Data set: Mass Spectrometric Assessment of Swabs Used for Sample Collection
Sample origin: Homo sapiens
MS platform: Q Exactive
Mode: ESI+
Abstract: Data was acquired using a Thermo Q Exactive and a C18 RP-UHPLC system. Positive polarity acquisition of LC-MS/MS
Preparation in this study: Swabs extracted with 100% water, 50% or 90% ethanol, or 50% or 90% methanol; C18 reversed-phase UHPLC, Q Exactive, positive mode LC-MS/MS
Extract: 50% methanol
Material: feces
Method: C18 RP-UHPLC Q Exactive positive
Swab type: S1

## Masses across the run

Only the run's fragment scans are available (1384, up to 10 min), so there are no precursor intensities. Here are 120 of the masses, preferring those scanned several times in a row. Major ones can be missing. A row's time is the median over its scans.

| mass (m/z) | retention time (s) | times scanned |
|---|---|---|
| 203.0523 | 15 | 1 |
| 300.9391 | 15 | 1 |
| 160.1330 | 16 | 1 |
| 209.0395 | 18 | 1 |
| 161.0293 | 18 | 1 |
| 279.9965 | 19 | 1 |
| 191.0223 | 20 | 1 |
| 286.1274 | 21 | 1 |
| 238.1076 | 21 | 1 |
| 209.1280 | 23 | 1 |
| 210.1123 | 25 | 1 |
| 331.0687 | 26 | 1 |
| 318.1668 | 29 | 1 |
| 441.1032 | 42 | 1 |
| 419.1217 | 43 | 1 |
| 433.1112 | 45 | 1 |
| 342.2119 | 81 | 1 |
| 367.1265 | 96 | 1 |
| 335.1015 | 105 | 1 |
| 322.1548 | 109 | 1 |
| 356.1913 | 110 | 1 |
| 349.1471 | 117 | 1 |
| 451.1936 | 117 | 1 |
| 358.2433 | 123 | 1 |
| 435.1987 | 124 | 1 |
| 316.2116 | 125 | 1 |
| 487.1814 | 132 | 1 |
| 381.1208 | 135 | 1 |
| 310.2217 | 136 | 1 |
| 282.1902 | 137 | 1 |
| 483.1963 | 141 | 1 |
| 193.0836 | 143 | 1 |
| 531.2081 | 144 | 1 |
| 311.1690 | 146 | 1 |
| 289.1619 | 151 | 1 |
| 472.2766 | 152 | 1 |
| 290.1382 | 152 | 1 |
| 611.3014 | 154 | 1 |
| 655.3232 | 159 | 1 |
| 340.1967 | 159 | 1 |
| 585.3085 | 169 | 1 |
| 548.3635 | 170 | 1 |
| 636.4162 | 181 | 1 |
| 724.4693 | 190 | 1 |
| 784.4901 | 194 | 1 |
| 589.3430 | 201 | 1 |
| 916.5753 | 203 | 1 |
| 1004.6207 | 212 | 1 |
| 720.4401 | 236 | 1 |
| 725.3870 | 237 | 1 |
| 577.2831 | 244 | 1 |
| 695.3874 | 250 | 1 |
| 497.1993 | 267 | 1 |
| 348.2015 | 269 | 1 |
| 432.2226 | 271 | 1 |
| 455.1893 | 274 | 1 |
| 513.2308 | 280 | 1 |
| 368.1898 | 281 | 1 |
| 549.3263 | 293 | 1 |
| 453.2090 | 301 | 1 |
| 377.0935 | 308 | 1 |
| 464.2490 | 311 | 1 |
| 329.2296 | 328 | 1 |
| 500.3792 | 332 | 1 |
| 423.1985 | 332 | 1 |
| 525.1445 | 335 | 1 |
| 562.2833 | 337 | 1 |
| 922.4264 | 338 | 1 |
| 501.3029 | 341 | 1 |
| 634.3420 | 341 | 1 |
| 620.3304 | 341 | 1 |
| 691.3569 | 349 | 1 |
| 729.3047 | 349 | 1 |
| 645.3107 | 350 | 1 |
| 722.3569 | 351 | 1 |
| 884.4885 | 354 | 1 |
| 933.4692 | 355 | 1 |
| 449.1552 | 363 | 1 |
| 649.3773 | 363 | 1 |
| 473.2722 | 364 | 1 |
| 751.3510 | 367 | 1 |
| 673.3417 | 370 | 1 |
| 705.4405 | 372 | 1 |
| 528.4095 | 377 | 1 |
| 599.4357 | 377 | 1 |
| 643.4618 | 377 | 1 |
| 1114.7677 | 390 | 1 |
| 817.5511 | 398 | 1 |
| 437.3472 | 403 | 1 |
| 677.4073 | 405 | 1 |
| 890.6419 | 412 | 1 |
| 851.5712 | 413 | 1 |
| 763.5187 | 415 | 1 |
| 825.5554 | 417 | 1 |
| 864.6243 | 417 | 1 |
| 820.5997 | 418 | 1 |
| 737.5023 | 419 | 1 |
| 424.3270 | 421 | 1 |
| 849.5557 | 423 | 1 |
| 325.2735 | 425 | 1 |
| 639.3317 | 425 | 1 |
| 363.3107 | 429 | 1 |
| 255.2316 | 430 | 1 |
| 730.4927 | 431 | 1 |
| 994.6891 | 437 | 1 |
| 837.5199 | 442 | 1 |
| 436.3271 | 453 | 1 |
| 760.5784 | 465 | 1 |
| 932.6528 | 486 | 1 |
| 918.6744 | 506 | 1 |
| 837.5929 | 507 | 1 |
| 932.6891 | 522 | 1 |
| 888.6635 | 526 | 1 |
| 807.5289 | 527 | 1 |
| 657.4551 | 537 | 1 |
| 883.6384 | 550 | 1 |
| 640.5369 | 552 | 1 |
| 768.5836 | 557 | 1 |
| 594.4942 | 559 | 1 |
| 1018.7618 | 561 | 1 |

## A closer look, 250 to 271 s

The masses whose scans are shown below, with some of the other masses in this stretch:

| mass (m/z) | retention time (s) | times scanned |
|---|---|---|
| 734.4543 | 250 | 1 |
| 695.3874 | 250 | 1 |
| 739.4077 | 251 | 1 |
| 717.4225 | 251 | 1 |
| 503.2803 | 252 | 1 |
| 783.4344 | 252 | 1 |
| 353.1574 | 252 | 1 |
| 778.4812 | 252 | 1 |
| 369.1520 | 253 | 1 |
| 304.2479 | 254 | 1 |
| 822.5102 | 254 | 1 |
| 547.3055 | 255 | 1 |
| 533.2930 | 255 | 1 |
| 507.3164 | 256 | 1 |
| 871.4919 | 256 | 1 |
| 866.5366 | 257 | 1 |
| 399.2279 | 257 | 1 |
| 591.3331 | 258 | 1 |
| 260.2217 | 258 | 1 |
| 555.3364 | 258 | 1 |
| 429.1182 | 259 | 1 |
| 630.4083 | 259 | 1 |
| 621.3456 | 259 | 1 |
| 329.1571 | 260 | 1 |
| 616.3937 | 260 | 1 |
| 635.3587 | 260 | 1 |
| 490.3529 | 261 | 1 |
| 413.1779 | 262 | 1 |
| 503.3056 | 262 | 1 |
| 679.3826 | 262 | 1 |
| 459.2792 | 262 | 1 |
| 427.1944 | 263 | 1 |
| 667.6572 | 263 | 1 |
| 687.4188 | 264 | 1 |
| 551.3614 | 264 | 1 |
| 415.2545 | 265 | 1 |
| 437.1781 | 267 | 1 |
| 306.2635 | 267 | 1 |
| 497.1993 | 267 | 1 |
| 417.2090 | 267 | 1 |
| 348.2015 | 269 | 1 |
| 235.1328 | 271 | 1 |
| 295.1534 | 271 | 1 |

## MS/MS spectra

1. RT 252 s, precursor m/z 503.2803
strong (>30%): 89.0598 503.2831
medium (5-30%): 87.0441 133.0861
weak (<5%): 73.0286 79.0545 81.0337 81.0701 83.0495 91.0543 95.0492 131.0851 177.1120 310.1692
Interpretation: Fragments with one fitting formula: 131.0851 C10H11+, 95.0492 C6H7O+, 91.0543 C7H7+, 89.0598 C4H9O2+, 87.0441 C4H7O2+, 83.0495 C5H7O+, 81.0701 C6H9+, 81.0337 C5H5O+, 79.0545 C6H7+, 73.0286 C3H5O2+. Often a marker: 89.0598 (polyethylene glycol unit); isomers are possible.

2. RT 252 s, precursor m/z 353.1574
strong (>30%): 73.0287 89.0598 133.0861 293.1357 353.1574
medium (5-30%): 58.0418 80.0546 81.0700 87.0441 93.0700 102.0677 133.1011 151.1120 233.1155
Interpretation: Ion C16H26NaO7+, likely [M+Na]+ of C16H26O7; structure open. Confidence 0.97.
Fragment ions:
- 353.1574 C16H26NaO7+ precursor
- 293.1357 C14H22NaO5+ (loss of C2H4O2)
- 233.1155 C12H18NaO3+ (loss of C4H8O4)
- 151.1120 C10H15O+
- 93.0700 C7H9+
- 89.0598 C4H9O2+
- 87.0441 C4H7O2+
- 81.0700 C6H9+
- 73.0287 C3H5O2+

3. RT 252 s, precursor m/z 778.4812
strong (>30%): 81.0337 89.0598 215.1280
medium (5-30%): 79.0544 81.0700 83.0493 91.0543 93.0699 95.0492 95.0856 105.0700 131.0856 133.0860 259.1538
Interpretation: Ion C35H72NO17+, likely [M+NH4]+ of C35H68O17; structure open. Confidence 0.76.
Fragment ions:
- 259.1538 C13H23O5+
- 215.1280 C11H19O4+
- 131.0856 C10H11+
- 105.0700 C8H9+
- 95.0856 C7H11+
- 95.0492 C6H7O+
- 93.0699 C7H9+
- 91.0543 C7H7+
- 89.0598 C4H9O2+
- 83.0493 C5H7O+
- 81.0700 C6H9+
- 81.0337 C5H5O+
- 79.0544 C6H7+
Structure candidates for C35H68O17 [M+NH4]+, most likely first:
- 22% O=C(O)CCCCCCCC(=O)OCCOCCOCCOCCOCCOCCOCCOCCOCCOCCOCCOCCOCCO (in silico)
- 78% something else

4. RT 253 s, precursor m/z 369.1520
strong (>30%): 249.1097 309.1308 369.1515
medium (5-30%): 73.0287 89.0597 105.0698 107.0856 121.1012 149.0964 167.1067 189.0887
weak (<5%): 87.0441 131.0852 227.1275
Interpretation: Ion C16H26NaO8+, likely [M+Na]+ of C16H26O8; structure open. Confidence 0.95.
Fragment ions:
- 369.1515 C16H26NaO8+ precursor
- 309.1308 C14H22NaO6+ (loss of C2H4O2)
- 249.1097 C12H18NaO4+ (loss of C4H8O4)
- 227.1275 C12H19O4+ (loss of C4H7NaO4)
- 189.0887 C10H14NaO2+ (loss of C6H12O6)
- 167.1067 C10H15O2+
- 149.0964 C10H13O+
- 131.0852 C10H11+
- 121.1012 C9H13+
- 107.0856 C8H11+
- 105.0698 C8H9+
- 89.0597 C4H9O2+
- 87.0441 C4H7O2+
- 73.0287 C3H5O2+

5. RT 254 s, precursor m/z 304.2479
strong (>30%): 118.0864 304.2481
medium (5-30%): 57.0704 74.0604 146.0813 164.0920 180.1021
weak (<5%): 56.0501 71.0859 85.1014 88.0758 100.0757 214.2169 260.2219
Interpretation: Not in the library, but it fragments like a known compound (CCCCCCCCC(C)NC(C(=O)O)C(C)O) offset by +44.0262 = +C2H4O. So [M+H]+ of C16H33NO4. Treat the relationship as a lead only.
Fragment ions:
- 304.2481 C16H34NO4+ precursor
- 260.2219 C14H30NO3+ (loss of C2H4O)
- 214.2169 C13H28NO+ (loss of C3H6O3)
- 164.0920 C6H14NO4+ (loss of C10H20)
- 146.0813 C6H12NO3+ (loss of C10H22O)
- 118.0864 C5H12NO2+ (loss of C11H22O2)
- 100.0757 C5H10NO+
- 85.1014 C6H13+
- 74.0604 C3H8NO+
- 71.0859 C5H11+
- 57.0704 C4H9+
- 56.0501 C3H6N+

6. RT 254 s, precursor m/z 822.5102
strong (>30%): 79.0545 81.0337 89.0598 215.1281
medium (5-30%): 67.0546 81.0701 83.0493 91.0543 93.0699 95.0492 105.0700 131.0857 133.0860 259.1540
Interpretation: Fragments with one fitting formula: 131.0857 C10H11+, 105.0700 C8H9+, 95.0492 C6H7O+, 93.0699 C7H9+, 91.0543 C7H7+, 89.0598 C4H9O2+, 83.0493 C5H7O+, 81.0701 C6H9+, 81.0337 C5H5O+, 79.0545 C6H7+, 67.0546 C5H7+. Often a marker: 91.0543 (benzyl or tropylium), 89.0598 (polyethylene glycol unit); isomers are possible.

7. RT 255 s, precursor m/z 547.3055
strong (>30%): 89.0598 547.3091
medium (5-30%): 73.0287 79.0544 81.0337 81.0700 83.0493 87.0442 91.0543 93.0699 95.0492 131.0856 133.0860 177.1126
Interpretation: Fragments with one fitting formula: 131.0856 C10H11+, 95.0492 C6H7O+, 93.0699 C7H9+, 91.0543 C7H7+, 89.0598 C4H9O2+, 87.0442 C4H7O2+, 83.0493 C5H7O+, 81.0700 C6H9+, 81.0337 C5H5O+, 79.0544 C6H7+, 73.0287 C3H5O2+. Often a marker: 89.0598 (polyethylene glycol unit); isomers are possible.

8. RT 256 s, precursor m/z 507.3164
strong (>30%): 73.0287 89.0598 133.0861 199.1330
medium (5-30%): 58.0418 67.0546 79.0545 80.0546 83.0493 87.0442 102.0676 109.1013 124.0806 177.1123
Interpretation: Candidate ion formulas, none certain: C25H47O10+ 0.75. Top candidate: [M+H]+ of C25H46O10. If C25H47O10+: fragments: 199.1330 C11H19O3+, 109.1013 C8H13+, 89.0598 C4H9O2+, 87.0442 C4H7O2+, 83.0493 C5H7O+, 79.0545 C6H7+, 73.0287 C3H5O2+, 67.0546 C5H7+.

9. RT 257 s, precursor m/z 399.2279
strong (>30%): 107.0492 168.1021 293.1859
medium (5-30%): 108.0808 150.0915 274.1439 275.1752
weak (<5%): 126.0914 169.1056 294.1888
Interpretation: Ion C23H31N2O4+, likely [M+H]+ of C23H30N2O4; structure open. Confidence 0.85.
Fragment ions:
- 293.1859 C16H25N2O3+ (loss of C7H6O)
- 275.1752 C16H23N2O2+ (loss of C7H8O2)
- 274.1439 C16H20NO3+ (loss of C7H11NO)
- 168.1021 C9H14NO2+
- 150.0915 C9H12NO+
- 108.0808 C7H10N+
- 107.0492 C7H7O+

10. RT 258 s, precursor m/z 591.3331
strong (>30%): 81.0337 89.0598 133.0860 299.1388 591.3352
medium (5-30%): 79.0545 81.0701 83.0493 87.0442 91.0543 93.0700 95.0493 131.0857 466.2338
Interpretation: Fragments with one fitting formula: 131.0857 C10H11+, 95.0493 C6H7O+, 93.0700 C7H9+, 91.0543 C7H7+, 89.0598 C4H9O2+, 87.0442 C4H7O2+, 83.0493 C5H7O+, 81.0701 C6H9+, 81.0337 C5H5O+, 79.0545 C6H7+. Often a marker: 91.0543 (benzyl or tropylium), 89.0598 (polyethylene glycol unit); isomers are possible. Candidate ion formulas, none certain: C24H51N2O14+ 0.10.

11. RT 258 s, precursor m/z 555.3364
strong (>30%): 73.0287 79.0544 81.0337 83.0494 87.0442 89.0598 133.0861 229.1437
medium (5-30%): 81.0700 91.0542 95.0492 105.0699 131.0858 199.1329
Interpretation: Best ion formula, uncertain: C26H51O12+. Confidence 0.57.
Fragment ions:
- 229.1437 C12H21O4+
- 199.1329 C11H19O3+
- 131.0858 C10H11+
- 105.0699 C8H9+
- 95.0492 C6H7O+
- 91.0542 C7H7+
- 89.0598 C4H9O2+
- 87.0442 C4H7O2+
- 83.0494 C5H7O+
- 81.0700 C6H9+
- 81.0337 C5H5O+
- 79.0544 C6H7+
- 73.0287 C3H5O2+
Structure candidates for C26H50O12 [M+H]+, most likely first:
- 18% O=C(CCCCCCCCC(=O)OCCOCCOCCOCCO)OCCOCCOCCOCCO
- 5% O=C(O)CCCCCCCCC(=O)OCCOCCOCCOCCOCCOCCOCCOCCO (in silico)
- 77% something else

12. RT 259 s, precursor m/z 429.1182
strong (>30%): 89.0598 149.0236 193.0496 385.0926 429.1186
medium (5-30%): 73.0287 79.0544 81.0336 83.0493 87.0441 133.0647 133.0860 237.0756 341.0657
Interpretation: Best ion formula, uncertain: C22H21O9+. This scan alone may not settle the call. Confidence 0.72.
Fragment ions:
- 429.1186 C22H21O9+ precursor
- 385.0926 C20H17O8+ (loss of C2H4O)
- 341.0657 C18H13O7+ (loss of C4H8O2)
- 237.0756 C12H13O5+ (loss of C10H8O4)
- 193.0496 C10H9O4+
- 149.0236 C8H5O3+
- 133.0647 C9H9O+
- 89.0598 C4H9O2+
- 87.0441 C4H7O2+
- 83.0493 C5H7O+
- 81.0336 C5H5O+
- 79.0544 C6H7+
- 73.0287 C3H5O2+
Structure candidates for C22H20O9 [M+H]+, most likely first:
- 26% O=C1OCCOCCOC(=O)c2ccc(cc2)C(=O)OCCOC(=O)c2ccc1cc2
- 9% O=C1OCCOCCOC(=O)c2cccc(c2)C(=O)OCCOC(=O)c2cccc1c2
- 5% O=C1OCCOCCOC(=O)c2ccccc2C(=O)OCCOC(=O)c2ccccc21
- 60% something else

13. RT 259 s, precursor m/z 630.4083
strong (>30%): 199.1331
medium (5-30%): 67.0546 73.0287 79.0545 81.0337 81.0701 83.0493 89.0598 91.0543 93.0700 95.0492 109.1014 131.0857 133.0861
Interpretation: Fragments with one fitting formula: 131.0857 C10H11+, 109.1014 C8H13+, 95.0492 C6H7O+, 93.0700 C7H9+, 91.0543 C7H7+, 89.0598 C4H9O2+, 83.0493 C5H7O+, 81.0701 C6H9+, 81.0337 C5H5O+, 79.0545 C6H7+, 73.0287 C3H5O2+, 67.0546 C5H7+. Often a marker: 89.0598 (polyethylene glycol unit); isomers are possible.

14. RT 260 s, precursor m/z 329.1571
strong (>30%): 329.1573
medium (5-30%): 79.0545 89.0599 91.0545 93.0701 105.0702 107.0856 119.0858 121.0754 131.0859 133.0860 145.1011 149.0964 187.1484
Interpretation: Fragments with one fitting formula: 149.0964 C10H13O+, 145.1011 C11H13+, 131.0859 C10H11+, 119.0858 C9H11+, 107.0856 C8H11+, 105.0702 C8H9+, 93.0701 C7H9+, 91.0545 C7H7+, 89.0599 C4H9O2+, 79.0545 C6H7+. Often a marker: 91.0545 (benzyl or tropylium), 89.0599 (polyethylene glycol unit); isomers are possible.

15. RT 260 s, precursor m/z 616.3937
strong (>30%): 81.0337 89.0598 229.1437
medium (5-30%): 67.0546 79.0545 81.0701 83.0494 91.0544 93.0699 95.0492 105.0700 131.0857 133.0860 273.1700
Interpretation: Fragments with one fitting formula: 131.0857 C10H11+, 105.0700 C8H9+, 95.0492 C6H7O+, 93.0699 C7H9+, 91.0544 C7H7+, 89.0598 C4H9O2+, 83.0494 C5H7O+, 81.0701 C6H9+, 81.0337 C5H5O+, 79.0545 C6H7+, 67.0546 C5H7+. Often a marker: 89.0598 (polyethylene glycol unit); isomers are possible.

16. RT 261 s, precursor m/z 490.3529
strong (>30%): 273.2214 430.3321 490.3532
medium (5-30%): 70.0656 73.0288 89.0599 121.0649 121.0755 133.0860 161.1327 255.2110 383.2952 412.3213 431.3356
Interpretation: Ion C29H48NO5+, likely [M+H]+ of C29H47NO5; structure open. Confidence 0.88. Class: Steroids and steroid derivatives.
Fragment ions:
- 490.3532 C29H48NO5+ precursor
- 430.3321 C27H44NO3+ (loss of C2H4O2)
- 412.3213 C27H42NO2+ (loss of C2H6O3)
- 383.2952 C26H39O2+ (loss of C3H9NO3)
- 273.2214 C19H29O+
- 255.2110 C19H27+
- 161.1327 C12H17+
- 121.0649 C8H9O+
- 73.0288 C3H5O2+
- 70.0656 C4H8N+
Structure candidates for C29H47NO5 [M+H]+, most likely first:
- 15% CC(=O)OC1CC(CO)CNC12OC1CC3C4CCC5CC(O)CCC5(C)C4CCC3(C)C1C2C (in silico)
- 3% CC(=O)OC1CCC2(C)C(CCC3C2CCC2(C)C3CC3OC4(NCC(CO)CC4O)C(C)C32)C1 (in silico)
- 82% something else

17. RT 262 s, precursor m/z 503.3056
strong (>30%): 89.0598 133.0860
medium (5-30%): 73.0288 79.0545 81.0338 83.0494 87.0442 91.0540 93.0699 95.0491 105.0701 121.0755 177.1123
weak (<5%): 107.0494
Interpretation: [M+H]+ of C22H46O12, probably undecaethylene glycol, OCCOCCOCCOCCOCCOCCOCCOCCOCCOCCOCCO. Confidence 0.75.
Fragment ions:
- 107.0494 C7H7O+
- 105.0701 C8H9+
- 95.0491 C6H7O+
- 93.0699 C7H9+
- 91.0540 C7H7+
- 89.0598 C4H9O2+
- 87.0442 C4H7O2+
- 83.0494 C5H7O+
- 81.0338 C5H5O+
- 79.0545 C6H7+
- 73.0288 C3H5O2+
Structure candidates for C22H46O12 [M+H]+, most likely first:
- 75% undecaethylene glycol, OCCOCCOCCOCCOCCOCCOCCOCCOCCOCCOCCO
- 25% something else

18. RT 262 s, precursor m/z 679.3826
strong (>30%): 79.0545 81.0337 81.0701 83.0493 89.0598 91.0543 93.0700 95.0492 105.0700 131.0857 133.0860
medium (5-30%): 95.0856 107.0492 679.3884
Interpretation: Candidate ion formulas, none certain: C40H55O9+ 0.66; C33H60O12P+ 0.12. Top candidate: [M+H]+ of C40H54O9. If C40H55O9+: fragment formulas: 131.0857 C10H11+, 107.0492 C7H7O+, 105.0700 C8H9+, 95.0856 C7H11+, 95.0492 C6H7O+, 93.0700 C7H9+, 91.0543 C7H7+, 83.0493 C5H7O+, 81.0701 C6H9+, 81.0337 C5H5O+, 79.0545 C6H7+.

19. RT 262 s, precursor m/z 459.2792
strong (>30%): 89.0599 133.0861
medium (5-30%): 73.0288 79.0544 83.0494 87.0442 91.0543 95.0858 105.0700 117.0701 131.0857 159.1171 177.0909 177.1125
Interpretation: Likely decaethylene glycol, OCCOCCOCCOCCOCCOCCOCCOCCOCCOCCO or a close isomer (C20H42O11, [M+H]+). Confidence 0.84. Class: Organooxygen compounds.
Fragment ions:
- 177.0909 C11H13O2+
- 159.1171 C12H15+
- 131.0857 C10H11+
- 117.0701 C9H9+
- 105.0700 C8H9+
- 95.0858 C7H11+
- 91.0543 C7H7+
- 89.0599 C4H9O2+
- 87.0442 C4H7O2+
- 83.0494 C5H7O+
- 79.0544 C6H7+
- 73.0288 C3H5O2+
Structure candidates for C20H42O11 [M+H]+, most likely first:
- 43% decaethylene glycol, OCCOCCOCCOCCOCCOCCOCCOCCOCCOCCO
- 57% something else

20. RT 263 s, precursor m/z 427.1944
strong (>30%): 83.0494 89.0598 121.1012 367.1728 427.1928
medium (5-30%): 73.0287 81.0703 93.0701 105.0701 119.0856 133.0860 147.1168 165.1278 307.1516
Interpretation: Ion C19H32NaO9+, likely [M+Na]+ of C19H32O9; structure open. Confidence 0.95.
Fragment ions:
- 427.1928 C19H32NaO9+ precursor
- 367.1728 C17H28NaO7+ (loss of C2H4O2)
- 307.1516 C15H24NaO5+ (loss of C4H8O4)
- 165.1278 C11H17O+
- 147.1168 C11H15+
- 121.1012 C9H13+
- 119.0856 C9H11+
- 105.0701 C8H9+
- 93.0701 C7H9+
- 89.0598 C4H9O2+
- 83.0494 C5H7O+
- 81.0703 C6H9+
- 73.0287 C3H5O2+

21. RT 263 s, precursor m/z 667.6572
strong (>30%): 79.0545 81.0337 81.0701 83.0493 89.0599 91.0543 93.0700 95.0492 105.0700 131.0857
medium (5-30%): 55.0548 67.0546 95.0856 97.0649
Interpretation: Fragments with one fitting formula: 131.0857 C10H11+, 105.0700 C8H9+, 97.0649 C6H9O+, 95.0856 C7H11+, 95.0492 C6H7O+, 93.0700 C7H9+, 91.0543 C7H7+, 89.0599 C4H9O2+, 83.0493 C5H7O+, 81.0701 C6H9+, 81.0337 C5H5O+, 79.0545 C6H7+, 67.0546 C5H7+, 55.0548 C4H7+. Often a marker: 91.0543 (benzyl or tropylium), 89.0599 (polyethylene glycol unit); isomers are possible.

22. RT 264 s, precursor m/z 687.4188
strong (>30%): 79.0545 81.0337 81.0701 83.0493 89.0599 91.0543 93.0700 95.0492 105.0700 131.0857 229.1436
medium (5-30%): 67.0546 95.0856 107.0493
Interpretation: Best ion formula, uncertain: C32H63O15+. This ion alone may not settle the call. Confidence 0.77.
Fragment ions:
- 229.1436 C12H21O4+
- 131.0857 C10H11+
- 107.0493 C7H7O+
- 105.0700 C8H9+
- 95.0856 C7H11+
- 95.0492 C6H7O+
- 93.0700 C7H9+
- 91.0543 C7H7+
- 89.0599 C4H9O2+
- 83.0493 C5H7O+
- 81.0701 C6H9+
- 81.0337 C5H5O+
- 79.0545 C6H7+
- 67.0546 C5H7+

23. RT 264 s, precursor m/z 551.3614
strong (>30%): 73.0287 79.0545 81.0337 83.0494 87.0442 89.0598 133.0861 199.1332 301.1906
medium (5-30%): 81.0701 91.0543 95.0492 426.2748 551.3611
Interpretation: Fragments with one fitting formula: 95.0492 C6H7O+, 91.0543 C7H7+, 89.0598 C4H9O2+, 87.0442 C4H7O2+, 83.0494 C5H7O+, 81.0701 C6H9+, 81.0337 C5H5O+, 79.0545 C6H7+, 73.0287 C3H5O2+. Often a marker: 91.0543 (benzyl or tropylium), 89.0598 (polyethylene glycol unit); isomers are possible.

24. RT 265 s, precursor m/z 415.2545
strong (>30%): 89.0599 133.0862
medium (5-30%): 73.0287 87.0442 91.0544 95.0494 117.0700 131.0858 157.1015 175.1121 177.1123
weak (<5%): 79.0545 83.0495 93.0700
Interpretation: Nonaethylene glycol, OCCOCCOCCOCCOCCOCCOCCOCCOCCO or a close isomer (C18H38O10, [M+H]+). Confidence 0.90.
Fragment ions:
- 175.1121 C12H15O+
- 157.1015 C12H13+
- 131.0858 C10H11+
- 117.0700 C9H9+
- 95.0494 C6H7O+
- 93.0700 C7H9+
- 91.0544 C7H7+
- 89.0599 C4H9O2+
- 87.0442 C4H7O2+
- 83.0495 C5H7O+
- 79.0545 C6H7+
- 73.0287 C3H5O2+
Structure candidates for C18H38O10 [M+H]+, most likely first:
- 45% Nonaethylene glycol, OCCOCCOCCOCCOCCOCCOCCOCCOCCO
- 55% something else

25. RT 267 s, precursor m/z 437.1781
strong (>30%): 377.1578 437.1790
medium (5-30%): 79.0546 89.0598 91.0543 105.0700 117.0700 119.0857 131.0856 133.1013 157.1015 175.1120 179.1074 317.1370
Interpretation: Ion C20H30NaO9+, likely [M+Na]+ of C20H30O9; structure open. Confidence 0.96.
Fragment ions:
- 437.1790 C20H30NaO9+ precursor
- 377.1578 C18H26NaO7+ (loss of C2H4O2)
- 317.1370 C16H22NaO5+ (loss of C4H8O4)
- 179.1074 C11H15O2+
- 175.1120 C12H15O+
- 157.1015 C12H13+
- 131.0856 C10H11+
- 119.0857 C9H11+
- 117.0700 C9H9+
- 105.0700 C8H9+
- 91.0543 C7H7+
- 89.0598 C4H9O2+
- 79.0546 C6H7+

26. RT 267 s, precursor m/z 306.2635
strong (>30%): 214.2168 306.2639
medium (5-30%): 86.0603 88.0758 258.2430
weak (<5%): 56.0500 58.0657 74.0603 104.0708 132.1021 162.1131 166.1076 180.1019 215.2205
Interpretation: Best ion formula, uncertain: C16H36NO4+. Confidence 0.89.
Fragment ions:
- 306.2639 C16H36NO4+ precursor
- 258.2430 C15H32NO2+ (loss of CH4O2)
- 214.2168 C13H28NO+ (loss of C3H8O3)
- 166.1076 C6H16NO4+ (loss of C10H20)
- 162.1131 C7H16NO3+ (loss of C9H20O)
- 132.1021 C6H14NO2+ (loss of C10H22O2)
- 104.0708 C4H10NO2+
- 88.0758 C4H10NO+
- 86.0603 C4H8NO+
- 74.0603 C3H8NO+
- 58.0657 C3H8N+
- 56.0500 C3H6N+

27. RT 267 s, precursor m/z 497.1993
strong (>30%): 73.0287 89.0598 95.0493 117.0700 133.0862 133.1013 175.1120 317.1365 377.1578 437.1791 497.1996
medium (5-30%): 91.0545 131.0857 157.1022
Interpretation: Best ion formula, uncertain: C22H34NaO11+. Confidence 0.56.
Fragment ions:
- 497.1996 C22H34NaO11+ precursor
- 437.1791 C20H30NaO9+ (loss of C2H4O2)
- 377.1578 C18H26NaO7+ (loss of C4H8O4)
- 317.1365 C16H22NaO5+ (loss of C6H12O6)
- 175.1120 C12H15O+
- 157.1022 C12H13+
- 131.0857 C10H11+
- 117.0700 C9H9+
- 95.0493 C6H7O+
- 91.0545 C7H7+
- 89.0598 C4H9O2+
- 73.0287 C3H5O2+

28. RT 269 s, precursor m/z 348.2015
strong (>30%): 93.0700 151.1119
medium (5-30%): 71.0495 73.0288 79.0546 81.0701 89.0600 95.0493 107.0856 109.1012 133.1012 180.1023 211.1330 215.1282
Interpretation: Ion C16H30NO7+, likely [M+NH4]+ of C16H26O7; structure open. Confidence 0.96.
Fragment ions:
- 215.1282 C11H19O4+ (loss of C5H11NO3)
- 211.1330 C12H19O3+ (loss of C4H11NO4)
- 180.1023 C10H14NO2+
- 151.1119 C10H15O+ (loss of C6H15NO6)
- 109.1012 C8H13+
- 107.0856 C8H11+
- 95.0493 C6H7O+
- 93.0700 C7H9+
- 89.0600 C4H9O2+
- 81.0701 C6H9+
- 79.0546 C6H7+
- 73.0288 C3H5O2+
- 71.0495 C4H7O+

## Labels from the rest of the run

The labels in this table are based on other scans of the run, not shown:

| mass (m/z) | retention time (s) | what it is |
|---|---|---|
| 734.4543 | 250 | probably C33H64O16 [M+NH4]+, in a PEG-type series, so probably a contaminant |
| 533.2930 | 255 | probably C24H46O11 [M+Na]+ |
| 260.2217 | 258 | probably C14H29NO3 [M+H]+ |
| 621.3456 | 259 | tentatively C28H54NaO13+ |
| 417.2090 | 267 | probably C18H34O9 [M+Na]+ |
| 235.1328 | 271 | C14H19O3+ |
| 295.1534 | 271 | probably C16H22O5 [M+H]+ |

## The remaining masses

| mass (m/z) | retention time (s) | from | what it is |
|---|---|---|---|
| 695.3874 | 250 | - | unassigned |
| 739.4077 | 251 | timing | probably [M+Na]+ of the molecule that gives 734.4543 (C33H64O16), in a PEG-type series, so probably a contaminant |
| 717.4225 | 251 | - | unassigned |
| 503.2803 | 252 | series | probably an ethoxylated polymer, one of a series with steps of C2H4O |
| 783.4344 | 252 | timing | probably [M+Na]+ of the molecule that gives 778.4812 (C35H68O17), in a PEG-type series, so probably a contaminant |
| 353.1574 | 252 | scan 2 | probably C16H26O7 [M+Na]+ |
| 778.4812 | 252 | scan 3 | probably C35H68O17 [M+NH4]+, in a PEG-type series, so probably a contaminant |
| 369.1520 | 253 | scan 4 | probably C16H26O8 [M+Na]+ |
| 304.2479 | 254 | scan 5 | probably C16H33NO4 [M+H]+ |
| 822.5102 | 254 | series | probably an ethoxylated polymer, one of a series with steps of C2H4O |
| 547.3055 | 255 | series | probably an ethoxylated polymer, one of a series with steps of C2H4O |
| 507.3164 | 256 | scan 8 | unassigned |
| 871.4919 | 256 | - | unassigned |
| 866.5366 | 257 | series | probably an ethoxylated polymer, one of a series with steps of C2H4O |
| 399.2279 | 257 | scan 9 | probably C23H30N2O4 [M+H]+ |
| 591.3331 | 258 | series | probably an ethoxylated polymer, one of a series with steps of C2H4O |
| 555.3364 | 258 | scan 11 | tentatively C26H51O12+ |
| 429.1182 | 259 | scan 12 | tentatively C22H21O9+ |
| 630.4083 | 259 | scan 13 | unassigned |
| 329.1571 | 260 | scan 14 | unassigned |
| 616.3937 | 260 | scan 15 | unassigned |
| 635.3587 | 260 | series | probably an ethoxylated polymer, one of a series with steps of C2H4O |
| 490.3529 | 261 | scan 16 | probably C29H47NO5 [M+H]+ |
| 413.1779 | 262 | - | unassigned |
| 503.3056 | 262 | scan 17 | likely undecaethylene glycol, C22H46O12 [M+H]+, usually a lab contaminant |
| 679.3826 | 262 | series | probably an ethoxylated polymer, one of a series with steps of C2H4O |
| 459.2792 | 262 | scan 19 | likely decaethylene glycol or an isomer, C20H42O11 [M+H]+, usually a lab contaminant |
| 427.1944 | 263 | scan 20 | probably C19H32O9 [M+Na]+ |
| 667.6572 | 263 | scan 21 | unassigned |
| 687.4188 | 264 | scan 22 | tentatively C32H63O15+ |
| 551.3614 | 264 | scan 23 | unassigned |
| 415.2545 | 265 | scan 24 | Nonaethylene glycol or an isomer, C18H38O10 [M+H]+, usually a lab contaminant |
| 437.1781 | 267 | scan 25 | probably C20H30O9 [M+Na]+ |
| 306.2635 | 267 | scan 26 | tentatively C16H36NO4+ |
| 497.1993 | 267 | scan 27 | tentatively C22H34NaO11+ |
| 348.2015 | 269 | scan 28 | probably C16H26O7 [M+NH4]+ |

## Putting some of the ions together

- At 250 s, 2 masses probably come from one molecule, C33H64O16, in a PEG-type series, so probably a contaminant: 734.4543 [M+NH4]+ and 739.4077 [M+Na]+.
- At 252 s, 2 masses probably come from one molecule, C35H68O17, in a PEG-type series, so probably a contaminant: 778.4812 [M+NH4]+ and 783.4344 [M+Na]+.